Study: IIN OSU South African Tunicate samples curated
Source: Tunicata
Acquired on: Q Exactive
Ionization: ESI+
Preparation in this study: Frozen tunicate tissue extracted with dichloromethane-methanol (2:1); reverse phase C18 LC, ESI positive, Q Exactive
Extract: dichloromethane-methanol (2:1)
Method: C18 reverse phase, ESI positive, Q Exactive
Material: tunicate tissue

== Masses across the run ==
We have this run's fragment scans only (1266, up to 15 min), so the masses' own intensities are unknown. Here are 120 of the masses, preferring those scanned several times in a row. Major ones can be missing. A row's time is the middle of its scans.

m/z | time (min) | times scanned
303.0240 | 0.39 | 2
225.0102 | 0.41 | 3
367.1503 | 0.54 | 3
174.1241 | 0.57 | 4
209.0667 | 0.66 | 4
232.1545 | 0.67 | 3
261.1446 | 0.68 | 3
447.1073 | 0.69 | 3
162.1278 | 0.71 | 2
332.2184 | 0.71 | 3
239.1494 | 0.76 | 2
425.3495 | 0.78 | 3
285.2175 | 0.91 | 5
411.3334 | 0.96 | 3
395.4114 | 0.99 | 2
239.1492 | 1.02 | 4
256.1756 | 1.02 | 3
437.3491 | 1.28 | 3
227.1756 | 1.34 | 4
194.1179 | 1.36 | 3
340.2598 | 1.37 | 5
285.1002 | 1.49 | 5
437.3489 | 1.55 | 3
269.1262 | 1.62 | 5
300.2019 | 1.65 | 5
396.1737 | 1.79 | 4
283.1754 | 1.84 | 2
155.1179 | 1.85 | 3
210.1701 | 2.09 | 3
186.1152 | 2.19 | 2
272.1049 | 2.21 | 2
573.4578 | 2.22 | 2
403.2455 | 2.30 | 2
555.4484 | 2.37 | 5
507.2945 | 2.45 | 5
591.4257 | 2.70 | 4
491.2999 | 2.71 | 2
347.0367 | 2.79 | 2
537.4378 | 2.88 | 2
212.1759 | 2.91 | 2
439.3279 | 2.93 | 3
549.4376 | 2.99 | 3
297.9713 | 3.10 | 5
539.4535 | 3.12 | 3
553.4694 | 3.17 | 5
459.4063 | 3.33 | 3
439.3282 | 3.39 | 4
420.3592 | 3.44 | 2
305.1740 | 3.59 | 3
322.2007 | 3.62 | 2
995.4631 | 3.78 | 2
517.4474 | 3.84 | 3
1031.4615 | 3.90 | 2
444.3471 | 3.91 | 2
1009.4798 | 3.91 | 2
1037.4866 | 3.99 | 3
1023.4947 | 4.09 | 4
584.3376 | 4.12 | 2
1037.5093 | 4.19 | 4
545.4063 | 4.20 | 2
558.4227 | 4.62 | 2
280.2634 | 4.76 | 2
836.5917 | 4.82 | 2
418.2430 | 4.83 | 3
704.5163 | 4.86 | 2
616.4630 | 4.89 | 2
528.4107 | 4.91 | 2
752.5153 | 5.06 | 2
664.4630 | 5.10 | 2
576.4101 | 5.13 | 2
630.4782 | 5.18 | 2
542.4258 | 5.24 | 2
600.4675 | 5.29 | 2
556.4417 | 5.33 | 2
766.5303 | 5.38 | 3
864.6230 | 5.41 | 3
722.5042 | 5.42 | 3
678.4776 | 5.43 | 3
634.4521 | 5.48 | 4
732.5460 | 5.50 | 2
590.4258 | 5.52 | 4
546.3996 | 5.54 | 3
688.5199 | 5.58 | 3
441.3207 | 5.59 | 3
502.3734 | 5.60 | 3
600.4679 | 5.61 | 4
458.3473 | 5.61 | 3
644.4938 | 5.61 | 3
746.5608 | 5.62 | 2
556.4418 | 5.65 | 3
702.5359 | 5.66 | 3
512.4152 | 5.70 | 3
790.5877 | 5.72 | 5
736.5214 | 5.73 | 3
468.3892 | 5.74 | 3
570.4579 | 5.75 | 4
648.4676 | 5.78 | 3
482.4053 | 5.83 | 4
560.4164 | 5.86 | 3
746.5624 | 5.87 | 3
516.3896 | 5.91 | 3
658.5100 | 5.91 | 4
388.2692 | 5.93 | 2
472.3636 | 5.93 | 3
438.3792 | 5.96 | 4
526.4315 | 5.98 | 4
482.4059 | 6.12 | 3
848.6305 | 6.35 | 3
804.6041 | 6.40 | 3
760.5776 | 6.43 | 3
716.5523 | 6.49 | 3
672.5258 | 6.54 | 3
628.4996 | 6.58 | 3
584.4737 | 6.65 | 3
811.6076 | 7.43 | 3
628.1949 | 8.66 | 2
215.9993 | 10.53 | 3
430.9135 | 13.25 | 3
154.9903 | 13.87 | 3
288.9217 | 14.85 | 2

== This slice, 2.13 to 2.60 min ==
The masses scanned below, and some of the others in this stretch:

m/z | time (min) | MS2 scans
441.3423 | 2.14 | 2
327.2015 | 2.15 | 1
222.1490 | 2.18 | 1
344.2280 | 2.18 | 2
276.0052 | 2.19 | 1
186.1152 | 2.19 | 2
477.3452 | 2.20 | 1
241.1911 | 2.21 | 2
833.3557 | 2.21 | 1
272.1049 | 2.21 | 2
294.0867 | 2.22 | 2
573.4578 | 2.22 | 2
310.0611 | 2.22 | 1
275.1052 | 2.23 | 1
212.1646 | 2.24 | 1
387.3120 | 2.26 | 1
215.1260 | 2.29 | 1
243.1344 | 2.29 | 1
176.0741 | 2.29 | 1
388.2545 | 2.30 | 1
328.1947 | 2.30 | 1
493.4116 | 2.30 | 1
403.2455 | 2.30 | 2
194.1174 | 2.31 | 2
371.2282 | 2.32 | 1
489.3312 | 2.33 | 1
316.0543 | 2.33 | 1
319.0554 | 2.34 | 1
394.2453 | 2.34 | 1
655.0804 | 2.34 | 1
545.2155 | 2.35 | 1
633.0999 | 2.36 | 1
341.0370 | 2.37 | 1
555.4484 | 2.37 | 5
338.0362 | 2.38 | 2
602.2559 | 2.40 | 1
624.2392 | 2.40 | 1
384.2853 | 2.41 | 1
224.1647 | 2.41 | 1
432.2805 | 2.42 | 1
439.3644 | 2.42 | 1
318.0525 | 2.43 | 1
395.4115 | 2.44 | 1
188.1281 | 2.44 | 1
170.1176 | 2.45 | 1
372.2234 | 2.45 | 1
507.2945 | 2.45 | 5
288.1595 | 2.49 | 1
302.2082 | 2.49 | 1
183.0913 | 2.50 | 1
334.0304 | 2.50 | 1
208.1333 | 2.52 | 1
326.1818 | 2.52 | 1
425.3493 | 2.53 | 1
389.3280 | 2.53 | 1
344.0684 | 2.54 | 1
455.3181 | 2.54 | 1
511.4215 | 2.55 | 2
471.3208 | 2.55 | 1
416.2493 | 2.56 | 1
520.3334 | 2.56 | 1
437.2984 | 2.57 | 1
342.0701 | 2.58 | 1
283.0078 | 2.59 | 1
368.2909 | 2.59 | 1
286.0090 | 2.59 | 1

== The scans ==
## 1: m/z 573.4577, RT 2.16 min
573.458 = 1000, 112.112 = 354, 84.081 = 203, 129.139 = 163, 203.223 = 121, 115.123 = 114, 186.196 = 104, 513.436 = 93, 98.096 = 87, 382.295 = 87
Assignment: Ion formula probably C30H61N4O6+. Another ion of the same compound would help confirm this. Estimated probability 0.86.
Peaks: 84.081 = C5H10N+ | 98.096 = C6H12N+ | 112.112 = C7H14N+ | 115.123 = C6H15N2+ | 129.139 = C7H17N2+ | 186.196 = C10H24N3+ | 203.223 = C10H27N4+ | 382.295 = C22H40NO4+ | 513.436 = C28H57N4O4+ (C2H4O2 lost) | 573.458 = C30H61N4O6+ (precursor)

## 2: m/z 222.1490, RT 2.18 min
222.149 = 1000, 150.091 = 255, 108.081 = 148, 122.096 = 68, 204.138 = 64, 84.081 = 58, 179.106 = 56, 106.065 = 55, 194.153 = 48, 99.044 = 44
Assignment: The ion is C13H20NO2+. Estimated probability 1.00.
Peaks: 84.081 = C5H10N+ | 99.044 = C5H7O2+ | 106.065 = C7H8N+ | 108.081 = C7H10N+ | 122.096 = C8H12N+ | 150.091 = C9H12NO+ (C4H8O lost) | 179.106 = C11H15O2+ (C2H5N lost) | 194.153 = C12H20NO+ (CO lost) | 204.138 = C13H18NO+ (H2O lost) | 222.149 = C13H20NO2+ (precursor)

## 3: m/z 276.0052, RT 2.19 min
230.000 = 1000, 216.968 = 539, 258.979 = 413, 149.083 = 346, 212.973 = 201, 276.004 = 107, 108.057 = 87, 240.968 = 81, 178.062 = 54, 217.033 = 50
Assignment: Mass differences fit NH3 to 258.979, CH2O2 to 230.000. No formula scored well. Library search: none.

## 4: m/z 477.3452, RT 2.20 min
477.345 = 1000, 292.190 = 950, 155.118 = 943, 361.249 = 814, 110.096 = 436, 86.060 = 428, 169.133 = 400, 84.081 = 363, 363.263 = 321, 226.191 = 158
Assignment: Small ions: 110.096 C7H12N+, 86.060 C4H8NO+, 84.081 C5H10N+. Commonly read as 84.081 (lysine or pipecolate immonium), though other structures fit. Candidate ion formulas, none certain: C26H45N4O4+ 0.11; C29H46N2NaO2+ 0.09. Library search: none.

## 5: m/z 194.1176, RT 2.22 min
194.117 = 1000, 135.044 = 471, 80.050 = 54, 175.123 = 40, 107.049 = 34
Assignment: Ion C11H16NO2+, likely [M+H]+ of C11H15NO2; structure open. Estimated probability 0.96.
Peaks: 80.050 = C5H6N+ | 107.049 = C7H7O+ (C4H9NO lost) | 135.044 = C8H7O2+ (C3H9N lost) | 194.117 = C11H16NO2+ (precursor)
Possible structures for C11H15NO2 [M+H]+ (probability): CNC(C)Cc1cccc(C(=O)O)c1 (in silico) (7%) | 1,3-Benzodioxolylbutanamine, CCC(N)Cc1ccc2c(c1)OCO2 (7%) | 2-phenyl-2-(propan-2-ylamino)acetic acid, CC(C)NC(C(=O)O)c1ccccc1 (3%) | none of these (83%)

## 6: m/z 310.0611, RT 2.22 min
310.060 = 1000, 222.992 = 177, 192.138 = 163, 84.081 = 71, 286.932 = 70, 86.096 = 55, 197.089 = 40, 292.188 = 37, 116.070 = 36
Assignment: Small ions: 86.096 C5H12N+, 84.081 C5H10N+. Commonly read as 86.096 (leucine or isoleucine immonium), 84.081 (lysine or pipecolate immonium), though other structures fit. No formula scored well. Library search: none.

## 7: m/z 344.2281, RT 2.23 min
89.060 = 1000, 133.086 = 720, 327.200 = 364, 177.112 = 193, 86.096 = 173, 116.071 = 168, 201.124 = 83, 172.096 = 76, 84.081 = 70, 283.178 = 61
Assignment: C14H30O8, seen as [M+NH4]+; assigned to heptaethylene glycol, OCCOCCOCCOCCOCCOCCOCCO. Estimated probability 0.93.
Peaks: 89.060 = C4H9O2+ (piece *CCOCCO) | 133.086 = C6H13O3+ (piece *CCOCCOCCO) | 172.096 = C8H14NO3+ | 177.112 = C8H17O4+ (piece *CCOCCOCCOCCO) | 327.200 = C14H31O8+ (NH3 lost)
Possible structures for C14H30O8 [M+NH4]+ (probability): heptaethylene glycol, OCCOCCOCCOCCOCCOCCOCCO (93%) | none of these (7%)

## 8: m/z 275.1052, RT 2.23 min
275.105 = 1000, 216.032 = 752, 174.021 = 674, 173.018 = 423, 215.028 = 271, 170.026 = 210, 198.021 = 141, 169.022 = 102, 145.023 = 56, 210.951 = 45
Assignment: Mass differences fit C3H9N to 216.032. Candidate ion formulas, none certain: C11H19N2O4S+ 0.22. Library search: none.

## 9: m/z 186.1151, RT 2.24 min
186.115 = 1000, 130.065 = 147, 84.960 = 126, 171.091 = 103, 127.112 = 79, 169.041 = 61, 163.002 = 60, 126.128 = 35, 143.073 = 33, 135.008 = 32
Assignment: Small ions: 171.091 C11H11N2+, 130.065 C9H8N+. Commonly read as 130.065 (indole methylene), though other structures fit. No formula scored well. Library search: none.

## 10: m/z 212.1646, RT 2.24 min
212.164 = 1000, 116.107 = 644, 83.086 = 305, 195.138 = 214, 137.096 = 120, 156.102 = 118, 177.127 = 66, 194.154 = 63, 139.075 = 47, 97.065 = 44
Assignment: The ion is C12H22NO2+. Estimated probability 0.99.
Peaks: 83.086 = C6H11+ | 97.065 = C6H9O+ | 116.107 = C6H14NO+ (C6H8O lost) | 137.096 = C9H13O+ (C3H9NO lost) | 139.075 = C8H11O2+ (C4H11N lost) | 156.102 = C8H14NO2+ (C4H8 lost) | 177.127 = C12H17O+ (H2O + NH3 lost) | 194.154 = C12H20NO+ (H2O lost) | 195.138 = C12H19O2+ (NH3 lost) | 212.164 = C12H22NO2+ (precursor)

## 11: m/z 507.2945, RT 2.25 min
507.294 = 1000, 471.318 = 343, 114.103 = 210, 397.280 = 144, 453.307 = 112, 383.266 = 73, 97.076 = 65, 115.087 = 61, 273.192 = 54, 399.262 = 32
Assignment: Ion formula probably C28H43O8+. The call may need more than this one scan.

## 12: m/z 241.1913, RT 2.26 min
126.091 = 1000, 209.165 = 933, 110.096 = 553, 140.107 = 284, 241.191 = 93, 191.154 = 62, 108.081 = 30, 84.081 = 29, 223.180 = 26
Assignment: The ion is C13H25N2O2+. Estimated probability 0.99.
Peaks: 110.096 = C7H12N+ | 126.091 = C7H12NO+ | 140.107 = C8H14NO+ | 191.154 = C12H19N2+ | 209.165 = C12H21N2O+ (CH4O lost) | 241.191 = C13H25N2O2+ (precursor)

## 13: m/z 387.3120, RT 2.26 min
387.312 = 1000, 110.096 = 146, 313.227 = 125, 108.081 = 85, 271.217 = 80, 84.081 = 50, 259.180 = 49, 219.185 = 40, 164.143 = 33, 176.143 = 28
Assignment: Ion C23H39N4O+, likely [M+H]+ of C23H38N4O; structure open. Estimated probability 0.75.
Peaks: 84.081 = C5H10N+ | 108.081 = C7H10N+ | 110.096 = C7H12N+ | 164.143 = C11H18N+ | 176.143 = C12H18N+ | 219.185 = C14H23N2+ | 259.180 = C16H23N2O+ | 271.217 = C18H27N2+ | 313.227 = C20H29N2O+ (C3H10N2 lost) | 387.312 = C23H39N4O+ (precursor)
Possible structures for C23H38N4O [M+H]+ (probability): CC1CC(C=NCCC2=CC=CCN2)C(O)C(C=NCCC2CCCCN2)C1 (38%) | CCN1CCN(CC2CCN(CC3CC(Oc4cc(C)ccn4)C3)CC2)CC1 (5%) | none of these (57%)

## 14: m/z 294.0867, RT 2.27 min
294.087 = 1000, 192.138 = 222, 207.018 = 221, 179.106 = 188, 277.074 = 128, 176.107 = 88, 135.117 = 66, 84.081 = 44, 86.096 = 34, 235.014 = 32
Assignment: Mass differences fit C3H9N to 235.014. Small ions: 135.117 C10H15+, 86.096 C5H12N+, 84.081 C5H10N+. Commonly read as 86.096 (leucine or isoleucine immonium), 84.081 (lysine or pipecolate immonium), though other structures fit. No formula scored well. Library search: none.

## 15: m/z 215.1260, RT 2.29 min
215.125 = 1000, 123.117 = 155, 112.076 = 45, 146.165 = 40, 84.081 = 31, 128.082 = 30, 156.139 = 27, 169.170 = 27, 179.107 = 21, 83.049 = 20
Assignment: Small ions: 123.117 C9H15+, 84.081 C5H10N+. Commonly read as 84.081 (lysine or pipecolate immonium), though other structures fit. No formula scored well. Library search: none.

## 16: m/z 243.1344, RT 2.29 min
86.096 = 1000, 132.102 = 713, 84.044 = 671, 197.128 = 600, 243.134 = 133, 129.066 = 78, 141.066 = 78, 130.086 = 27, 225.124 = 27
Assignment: Ion C11H19N2O4+, likely [M+H]+ of C11H18N2O4; structure open. Estimated probability 0.83. Likely class: Carboxylic acids and derivatives.
Peaks: 84.044 = C4H6NO+ | 86.096 = C5H12N+ | 129.066 = C5H9N2O2+ | 132.102 = C6H14NO2+ | 141.066 = C6H9N2O2+ | 197.128 = C10H17N2O2+ (CH2O2 lost) | 243.134 = C11H19N2O4+ (precursor)
Possible structures for C11H18N2O4 [M+H]+ (probability): 3-(5-butan-2-yl-3,6-dioxopiperazin-2-yl)propanoic acid, CCC(C)C1NC(=O)C(CCC(=O)O)NC1=O (7%) | PyroglutamylIsoleucine, CCC(C)C(NC(=O)C1CCC(=O)N1)C(=O)O (6%) | Pyroglutamylleucine, CC(C)CC(NC(=O)C1CCC(=O)N1)C(=O)O (5%) | none of these (82%)

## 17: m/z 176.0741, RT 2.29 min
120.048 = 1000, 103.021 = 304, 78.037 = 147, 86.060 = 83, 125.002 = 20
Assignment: Ion C7H14NO2S+, likely [M+H]+ of C7H13NO2S; structure open. Estimated probability 0.87.
Peaks: 78.037 = C2H8NS+ (C5H6O2 lost) | 86.060 = C4H8NO+ (C3H6OS lost) | 103.021 = C4H7OS+ (C3H7NO lost) | 120.048 = C4H10NOS+ (C3H4O lost)
Possible structures for C7H13NO2S [M+H]+ (probability): S-(2-acetamidoethyl) propanethioate, CCC(=O)SCCNC(C)=O (in silico) (15%) | S-[2-(propanoylamino)ethyl] ethanethioate, CCC(=O)NCCSC(C)=O (4%) | none of these (81%)

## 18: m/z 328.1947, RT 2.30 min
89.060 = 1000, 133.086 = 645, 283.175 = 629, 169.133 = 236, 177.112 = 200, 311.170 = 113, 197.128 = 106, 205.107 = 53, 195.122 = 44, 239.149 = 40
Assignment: Likely O=COCCOCCOCCOCCOCCOCCO (C13H26O8, [M+NH4]+). Estimated probability 0.72.
Peaks: 89.060 = C4H9O2+ (piece *CCOCCO) | 133.086 = C6H13O3+ (piece *CCOCCOCCO) | 177.112 = C8H17O4+ (piece *CCOCCOCCOCCO) | 195.122 = C8H19O5+ | 283.175 = C12H27O7+ (CH3NO lost) | 311.170 = C13H27O8+ (NH3 lost)
Possible structures for C13H26O8 [M+NH4]+ (probability): O=COCCOCCOCCOCCOCCOCCO (72%) | none of these (28%)

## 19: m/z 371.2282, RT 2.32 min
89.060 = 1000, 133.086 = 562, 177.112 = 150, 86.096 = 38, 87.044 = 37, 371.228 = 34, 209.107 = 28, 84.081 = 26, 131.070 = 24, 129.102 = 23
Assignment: C16H34O9, seen as [M+H]+; assigned to Octaethylene glycol, OCCOCCOCCOCCOCCOCCOCCOCCO. Estimated probability 0.92.
Peaks: 89.060 = C4H9O2+ (piece *CCOCCO) | 133.086 = C6H13O3+ (piece *CCOCCOCCO) | 177.112 = C8H17O4+ (piece *CCOCCOCCOCCO) | 371.228 = C16H35O9+ (precursor)
Possible structures for C16H34O9 [M+H]+ (probability): Octaethylene glycol, OCCOCCOCCOCCOCCOCCOCCOCCO (92%) | none of these (8%)

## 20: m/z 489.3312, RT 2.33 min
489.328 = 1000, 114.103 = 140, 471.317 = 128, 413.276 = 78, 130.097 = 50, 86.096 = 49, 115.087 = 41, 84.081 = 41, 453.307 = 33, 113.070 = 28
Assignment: Small ions: 115.087 C5H11N2O+, 113.070 C5H9N2O+, 86.096 C5H12N+, 84.081 C5H10N+. Commonly read as 86.096 (leucine or isoleucine immonium), 84.081 (lysine or pipecolate immonium), though other structures fit. No formula scored well. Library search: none.

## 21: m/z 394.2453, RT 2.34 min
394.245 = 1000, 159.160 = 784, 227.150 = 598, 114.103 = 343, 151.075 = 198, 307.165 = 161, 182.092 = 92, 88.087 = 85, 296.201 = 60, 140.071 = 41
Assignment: Ion C19H32N5O4+, likely [M+H]+ of C19H31N5O4; structure open. Estimated probability 0.76.
Peaks: 88.087 = C3H10N3+ | 114.103 = C5H12N3+ | 140.071 = C7H10NO2+ | 151.075 = C9H11O2+ | 159.160 = C7H19N4+ | 182.092 = C8H12N3O2+ | 227.150 = C10H19N4O2+ | 307.165 = C16H23N2O4+ (C3H9N3 lost) | 394.245 = C19H32N5O4+ (precursor)

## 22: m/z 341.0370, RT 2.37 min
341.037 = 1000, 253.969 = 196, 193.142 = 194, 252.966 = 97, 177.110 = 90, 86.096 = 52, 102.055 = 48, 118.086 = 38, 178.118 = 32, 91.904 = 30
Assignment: Small ions: 118.086 C5H12NO2+, 102.055 C4H8NO2+, 86.096 C5H12N+. Commonly read as 86.096 (leucine or isoleucine immonium), though other structures fit. No formula scored well. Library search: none.

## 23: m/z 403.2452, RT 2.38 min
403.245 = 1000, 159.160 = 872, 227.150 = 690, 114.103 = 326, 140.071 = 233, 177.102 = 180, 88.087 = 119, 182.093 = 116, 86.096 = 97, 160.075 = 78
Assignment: Ion C20H31N6O3+, likely [M+H]+ of C20H30N6O3; structure open. Estimated probability 0.75.
Peaks: 86.096 = C5H12N+ | 88.087 = C3H10N3+ | 114.103 = C5H12N3+ | 140.071 = C7H10NO2+ | 159.160 = C7H19N4+ | 160.075 = C10H10NO+ | 177.102 = C10H13N2O+ | 182.093 = C8H12N3O2+ | 227.150 = C10H19N4O2+ | 403.245 = C20H31N6O3+ (precursor)

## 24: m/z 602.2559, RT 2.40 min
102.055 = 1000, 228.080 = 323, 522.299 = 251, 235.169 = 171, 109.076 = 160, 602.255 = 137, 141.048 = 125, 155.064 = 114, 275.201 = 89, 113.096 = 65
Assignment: Mass differences fit SO3 to 522.299. Small ions: 109.076 C6H9N2+, 102.055 C4H8NO2+. No formula scored well. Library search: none.

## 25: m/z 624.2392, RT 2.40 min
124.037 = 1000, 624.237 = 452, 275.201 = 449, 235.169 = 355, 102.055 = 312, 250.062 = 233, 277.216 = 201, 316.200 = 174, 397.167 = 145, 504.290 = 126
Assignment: Small ions: 102.055 C4H8NO2+. No formula scored well. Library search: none.

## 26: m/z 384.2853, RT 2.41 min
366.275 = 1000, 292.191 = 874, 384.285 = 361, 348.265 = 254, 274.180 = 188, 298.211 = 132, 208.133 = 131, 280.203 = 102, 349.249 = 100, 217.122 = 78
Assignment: Ion formula probably C20H38N3O4+. Estimated probability 0.83.
Peaks: 208.133 = C12H18NO2+ | 274.180 = C17H24NO2+ | 292.191 = C17H26NO3+ | 298.211 = C15H28N3O3+ (C5H10O lost) | 348.265 = C20H34N3O2+ (2 H2O lost) | 349.249 = C20H33N2O3+ (H2O + NH3 lost) | 366.275 = C20H36N3O3+ (H2O lost) | 384.285 = C20H38N3O4+ (precursor)

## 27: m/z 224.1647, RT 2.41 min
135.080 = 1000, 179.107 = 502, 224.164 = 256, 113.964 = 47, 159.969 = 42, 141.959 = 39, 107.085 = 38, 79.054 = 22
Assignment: The ion is C13H22NO2+. Estimated probability 0.99.
Peaks: 135.080 = C9H11O+ (C4H11NO lost) | 179.107 = C11H15O2+ (C2H7N lost) | 224.164 = C13H22NO2+ (precursor)

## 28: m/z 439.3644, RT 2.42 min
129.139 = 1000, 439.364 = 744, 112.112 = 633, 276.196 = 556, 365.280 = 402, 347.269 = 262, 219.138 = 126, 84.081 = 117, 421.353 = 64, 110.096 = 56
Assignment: Ion formula probably C24H47N4O3+. Estimated probability 0.61.
Peaks: 84.081 = C5H10N+ | 110.096 = C7H12N+ | 112.112 = C7H14N+ | 129.139 = C7H17N2+ | 219.138 = C14H19O2+ | 347.269 = C21H35N2O2+ | 365.280 = C21H37N2O3+ (C3H10N2 lost) | 421.353 = C24H45N4O2+ (H2O lost) | 439.364 = C24H47N4O3+ (precursor)

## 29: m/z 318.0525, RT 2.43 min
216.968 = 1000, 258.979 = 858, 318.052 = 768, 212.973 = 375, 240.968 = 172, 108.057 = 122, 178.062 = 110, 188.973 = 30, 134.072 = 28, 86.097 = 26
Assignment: Reads as inorganic or metal-containing ion. Estimated probability 0.80.

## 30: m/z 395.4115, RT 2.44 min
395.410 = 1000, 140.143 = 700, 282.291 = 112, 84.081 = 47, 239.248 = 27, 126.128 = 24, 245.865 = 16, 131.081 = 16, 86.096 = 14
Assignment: Likely HALS: 61260-55-7, CC1(C)CC(NCCCCCCNC2CC(C)(C)NC(C)(C)C2)CC(C)(C)N1 (C24H50N4, [M+H]+). Estimated probability 0.74.
Peaks: 84.081 = C5H10N+ tetrahydropyridinium (piperidine type) | 140.143 = C9H18N+ (piece *C1CC(C)(C)NC(C)(C)C1) | 282.291 = C17H36N3+ | 395.410 = C24H51N4+ (precursor)
Possible structures for C24H50N4 [M+H]+ (probability): HALS: 61260-55-7, CC1(C)CC(NCCCCCCNC2CC(C)(C)NC(C)(C)C2)CC(C)(C)N1 (74%) | CC1NC(C)(C)CC(NCCCCCCNC2CC(C)(C)NC(C)C2C)C1C (5%) | none of these (21%)

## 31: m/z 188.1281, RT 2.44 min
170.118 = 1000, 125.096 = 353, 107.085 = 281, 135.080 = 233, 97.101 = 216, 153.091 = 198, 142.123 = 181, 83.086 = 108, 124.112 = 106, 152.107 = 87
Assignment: [M+H]+ of C9H17NO3; best candidate, uncertain: 9-amino-9-oxononanoic acid, NC(=O)CCCCCCCC(=O)O. Estimated probability 0.53. Likely class: Fatty Acyls.
Peaks: 83.086 = C6H11+ | 97.101 = C7H13+ (C2H5NO3 lost) | 107.085 = C8H11+ | 124.112 = C8H14N+ (CH2O2 + H2O lost) | 125.096 = C8H13O+ (CH5NO2 lost) | 135.080 = C9H11O+ (2 H2O + NH3 lost) | 142.123 = C8H16NO+ (CH2O2 lost) | 152.107 = C9H14NO+ (2 H2O lost) | 153.091 = C9H13O2+ (H2O + NH3 lost) | 170.118 = C9H16NO2+ (H2O lost)
Possible structures for C9H17NO3 [M+H]+ (probability): 9-amino-9-oxononanoic acid, NC(=O)CCCCCCCC(=O)O (53%) | 8-amino-7-oxononanoic acid, CC(N)C(=O)CCCCCC(=O)O (7%) | 8-amino-2-methyl-8-oxooctanoic acid, CC(CCCCCC(N)=O)C(=O)O (5%) | none of these (35%)

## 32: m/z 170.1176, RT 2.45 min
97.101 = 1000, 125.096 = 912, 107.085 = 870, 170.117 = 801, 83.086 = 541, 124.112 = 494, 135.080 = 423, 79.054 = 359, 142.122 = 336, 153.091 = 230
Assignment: Comes out with scan 31, and the two masses fit one molecule, C9H17NO3, as [M+H]+ there and [M+H-H2O]+ here. The ion is then C9H16NO2+.
Peaks: 79.054 = C6H7+ (C3H9NO2 lost) | 83.086 = C6H11+ (C3H5NO2 lost) | 97.101 = C7H13+ (C2H3NO2 lost) | 107.085 = C8H11+ (CH5NO2 lost) | 124.112 = C8H14N+ (CH2O2 lost) | 125.096 = C8H13O+ (CH3NO lost) | 135.080 = C9H11O+ (H2O + NH3 lost) | 142.122 = C8H16NO+ (CO lost) | 153.091 = C9H13O2+ (NH3 lost) | 170.117 = C9H16NO2+ (precursor)

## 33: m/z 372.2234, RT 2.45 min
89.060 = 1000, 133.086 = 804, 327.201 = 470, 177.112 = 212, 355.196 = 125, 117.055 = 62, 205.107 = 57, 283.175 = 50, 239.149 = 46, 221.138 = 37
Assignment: Ion C15H34NO9+, likely [M+NH4]+ of C15H30O9; structure open. Estimated probability 0.96. Likely class: Carboxylic acids and derivatives.
Peaks: 89.060 = C4H9O2+ | 117.055 = C5H9O3+ | 133.086 = C6H13O3+ | 177.112 = C8H17O4+ | 239.149 = C10H23O6+ | 283.175 = C12H27O7+ (C3H7NO2 lost) | 327.201 = C14H31O8+ (CH3NO lost) | 355.196 = C15H31O9+ (NH3 lost)
Possible structures for C15H30O9 [M+NH4]+ (probability): O=C(O)CCOCCOCCOCCOCCOCCOCCO (43%) | COC(=O)COCCOCCOCCOCCOCCOCCO (9%) | none of these (48%)

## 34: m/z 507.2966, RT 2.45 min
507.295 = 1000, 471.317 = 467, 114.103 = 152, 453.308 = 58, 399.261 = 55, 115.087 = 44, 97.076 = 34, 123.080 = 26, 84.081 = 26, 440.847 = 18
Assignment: Small ions: 115.087 C5H11N2O+, 97.076 C5H9N2+, 84.081 C5H10N+. No formula scored well. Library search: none.

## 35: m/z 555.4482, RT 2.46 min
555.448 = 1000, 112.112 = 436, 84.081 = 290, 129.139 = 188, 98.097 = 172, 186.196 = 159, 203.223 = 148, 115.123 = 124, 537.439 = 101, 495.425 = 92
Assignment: Ion C30H59N4O5+, likely [M+H]+ of C30H58N4O5; structure open. Estimated probability 0.85.
Peaks: 84.081 = C5H10N+ | 98.097 = C6H12N+ | 112.112 = C7H14N+ | 115.123 = C6H15N2+ | 129.139 = C7H17N2+ | 186.196 = C10H24N3+ | 203.223 = C10H27N4+ | 495.425 = C28H55N4O3+ (C2H4O2 lost) | 537.439 = C30H57N4O4+ (H2O lost) | 555.448 = C30H59N4O5+ (precursor)

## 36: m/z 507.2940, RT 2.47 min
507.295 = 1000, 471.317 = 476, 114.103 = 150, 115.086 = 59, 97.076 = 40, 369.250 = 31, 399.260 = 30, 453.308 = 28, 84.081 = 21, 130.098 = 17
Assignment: Mass differences fit HCl to 471.317. Small ions: 115.086 C5H11N2O+, 97.076 C5H9N2+. No formula scored well. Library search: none.

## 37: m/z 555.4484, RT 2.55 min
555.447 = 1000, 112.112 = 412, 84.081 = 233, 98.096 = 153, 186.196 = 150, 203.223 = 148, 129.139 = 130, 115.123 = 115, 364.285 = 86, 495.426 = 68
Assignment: Ion C30H59N4O5+, likely [M+H]+ of C30H58N4O5; structure open. Estimated probability 0.84.
Peaks: 84.081 = C5H10N+ | 98.096 = C6H12N+ | 112.112 = C7H14N+ | 115.123 = C6H15N2+ | 129.139 = C7H17N2+ | 186.196 = C10H24N3+ | 203.223 = C10H27N4+ | 364.285 = C22H38NO3+ | 495.426 = C28H55N4O3+ (C2H4O2 lost) | 555.447 = C30H59N4O5+ (precursor)

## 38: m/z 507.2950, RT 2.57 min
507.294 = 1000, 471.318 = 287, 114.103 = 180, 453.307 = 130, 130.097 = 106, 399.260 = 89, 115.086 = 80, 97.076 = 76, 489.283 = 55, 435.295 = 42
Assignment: Ion formula probably C28H43O8+. The call may need more than this one scan.

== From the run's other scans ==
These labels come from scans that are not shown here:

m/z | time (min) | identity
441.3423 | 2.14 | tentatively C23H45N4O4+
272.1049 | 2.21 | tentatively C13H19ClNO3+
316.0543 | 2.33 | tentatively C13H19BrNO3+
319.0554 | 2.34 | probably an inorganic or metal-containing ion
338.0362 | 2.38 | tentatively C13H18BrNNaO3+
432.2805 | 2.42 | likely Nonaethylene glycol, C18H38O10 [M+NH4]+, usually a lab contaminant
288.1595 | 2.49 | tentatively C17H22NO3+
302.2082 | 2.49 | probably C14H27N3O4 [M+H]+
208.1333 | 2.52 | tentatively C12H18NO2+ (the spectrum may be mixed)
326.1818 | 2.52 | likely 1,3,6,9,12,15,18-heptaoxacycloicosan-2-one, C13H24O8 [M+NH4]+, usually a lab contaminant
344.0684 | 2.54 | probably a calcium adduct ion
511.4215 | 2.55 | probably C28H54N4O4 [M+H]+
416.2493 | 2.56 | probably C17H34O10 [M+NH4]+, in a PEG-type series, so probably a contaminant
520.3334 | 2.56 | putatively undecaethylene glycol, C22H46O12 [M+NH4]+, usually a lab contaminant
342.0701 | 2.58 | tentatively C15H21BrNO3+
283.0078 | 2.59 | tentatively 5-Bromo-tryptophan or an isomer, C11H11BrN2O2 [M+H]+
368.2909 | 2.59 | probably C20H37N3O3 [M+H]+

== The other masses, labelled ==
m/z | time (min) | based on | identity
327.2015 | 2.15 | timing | probably [M+H]+ of the molecule that gives 344.2280 (heptaethylene glycol), usually a lab contaminant
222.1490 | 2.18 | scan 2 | C13H20NO2+
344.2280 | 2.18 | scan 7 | heptaethylene glycol, C14H30O8 [M+NH4]+, usually a lab contaminant
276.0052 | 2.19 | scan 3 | unknown
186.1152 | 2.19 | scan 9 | unknown
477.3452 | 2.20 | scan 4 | unknown
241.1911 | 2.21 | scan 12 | C13H25N2O2+
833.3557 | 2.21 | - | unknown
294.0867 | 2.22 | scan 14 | unknown
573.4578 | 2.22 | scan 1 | tentatively C30H61N4O6+
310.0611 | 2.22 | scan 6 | unknown
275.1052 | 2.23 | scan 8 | unknown
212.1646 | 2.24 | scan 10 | C12H22NO2+
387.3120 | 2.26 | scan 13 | probably C23H38N4O [M+H]+
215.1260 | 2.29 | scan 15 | unknown
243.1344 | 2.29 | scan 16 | probably C11H18N2O4 [M+H]+
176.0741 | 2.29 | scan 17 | probably C7H13NO2S [M+H]+
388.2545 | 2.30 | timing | probably [M+NH4]+ of the molecule that gives 371.2282 (Octaethylene glycol), usually a lab contaminant
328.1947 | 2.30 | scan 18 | likely O=COCCOCCOCCOCCOCCOCCO, C13H26O8 [M+NH4]+, usually a lab contaminant
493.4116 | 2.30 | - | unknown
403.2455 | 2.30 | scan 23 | probably C20H30N6O3 [M+H]+
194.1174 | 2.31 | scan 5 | probably C11H15NO2 [M+H]+
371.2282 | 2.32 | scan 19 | Octaethylene glycol, C16H34O9 [M+H]+, usually a lab contaminant
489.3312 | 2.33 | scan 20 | unknown
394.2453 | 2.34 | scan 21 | probably C19H31N5O4 [M+H]+
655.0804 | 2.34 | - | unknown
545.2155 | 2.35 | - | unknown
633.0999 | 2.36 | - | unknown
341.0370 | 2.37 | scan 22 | unknown
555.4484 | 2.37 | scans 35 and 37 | probably C30H58N4O5 [M+H]+
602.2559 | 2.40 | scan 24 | unknown
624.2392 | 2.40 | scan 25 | unknown
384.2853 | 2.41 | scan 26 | tentatively C20H38N3O4+
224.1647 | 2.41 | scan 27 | C13H22NO2+
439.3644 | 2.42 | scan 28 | tentatively C24H47N4O3+
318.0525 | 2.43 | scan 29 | probably an inorganic or metal-containing ion
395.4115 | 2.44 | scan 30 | likely HALS: 61260-55-7, C24H50N4 [M+H]+, usually a lab contaminant
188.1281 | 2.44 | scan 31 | tentatively 9-amino-9-oxononanoic acid, C9H17NO3 [M+H]+
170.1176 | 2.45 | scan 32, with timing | probably [M+H-H2O]+ of the molecule that gives 188.1281 (tentatively 9-amino-9-oxononanoic acid)
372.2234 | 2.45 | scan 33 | probably C15H30O9 [M+NH4]+, in a PEG-type series, so probably a contaminant
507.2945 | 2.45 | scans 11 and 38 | tentatively C28H43O8+
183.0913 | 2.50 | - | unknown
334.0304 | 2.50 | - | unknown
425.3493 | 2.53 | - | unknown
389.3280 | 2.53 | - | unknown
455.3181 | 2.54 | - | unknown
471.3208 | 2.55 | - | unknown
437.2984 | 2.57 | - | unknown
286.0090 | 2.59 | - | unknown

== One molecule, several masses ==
- At 2.18 min, 2 masses probably come from one molecule, heptaethylene glycol (C14H30O8), usually a lab contaminant: 344.2280 [M+NH4]+ and 327.2015 [M+H]+.
- At 2.32 min, 2 masses probably come from one molecule, Octaethylene glycol (C16H34O9), usually a lab contaminant: 371.2282 [M+H]+ and 388.2545 [M+NH4]+.
- At 2.44 min, 2 masses probably come from one molecule, tentatively 9-amino-9-oxononanoic acid (C9H17NO3): 188.1281 [M+H]+ and 170.1176 [M+H-H2O]+.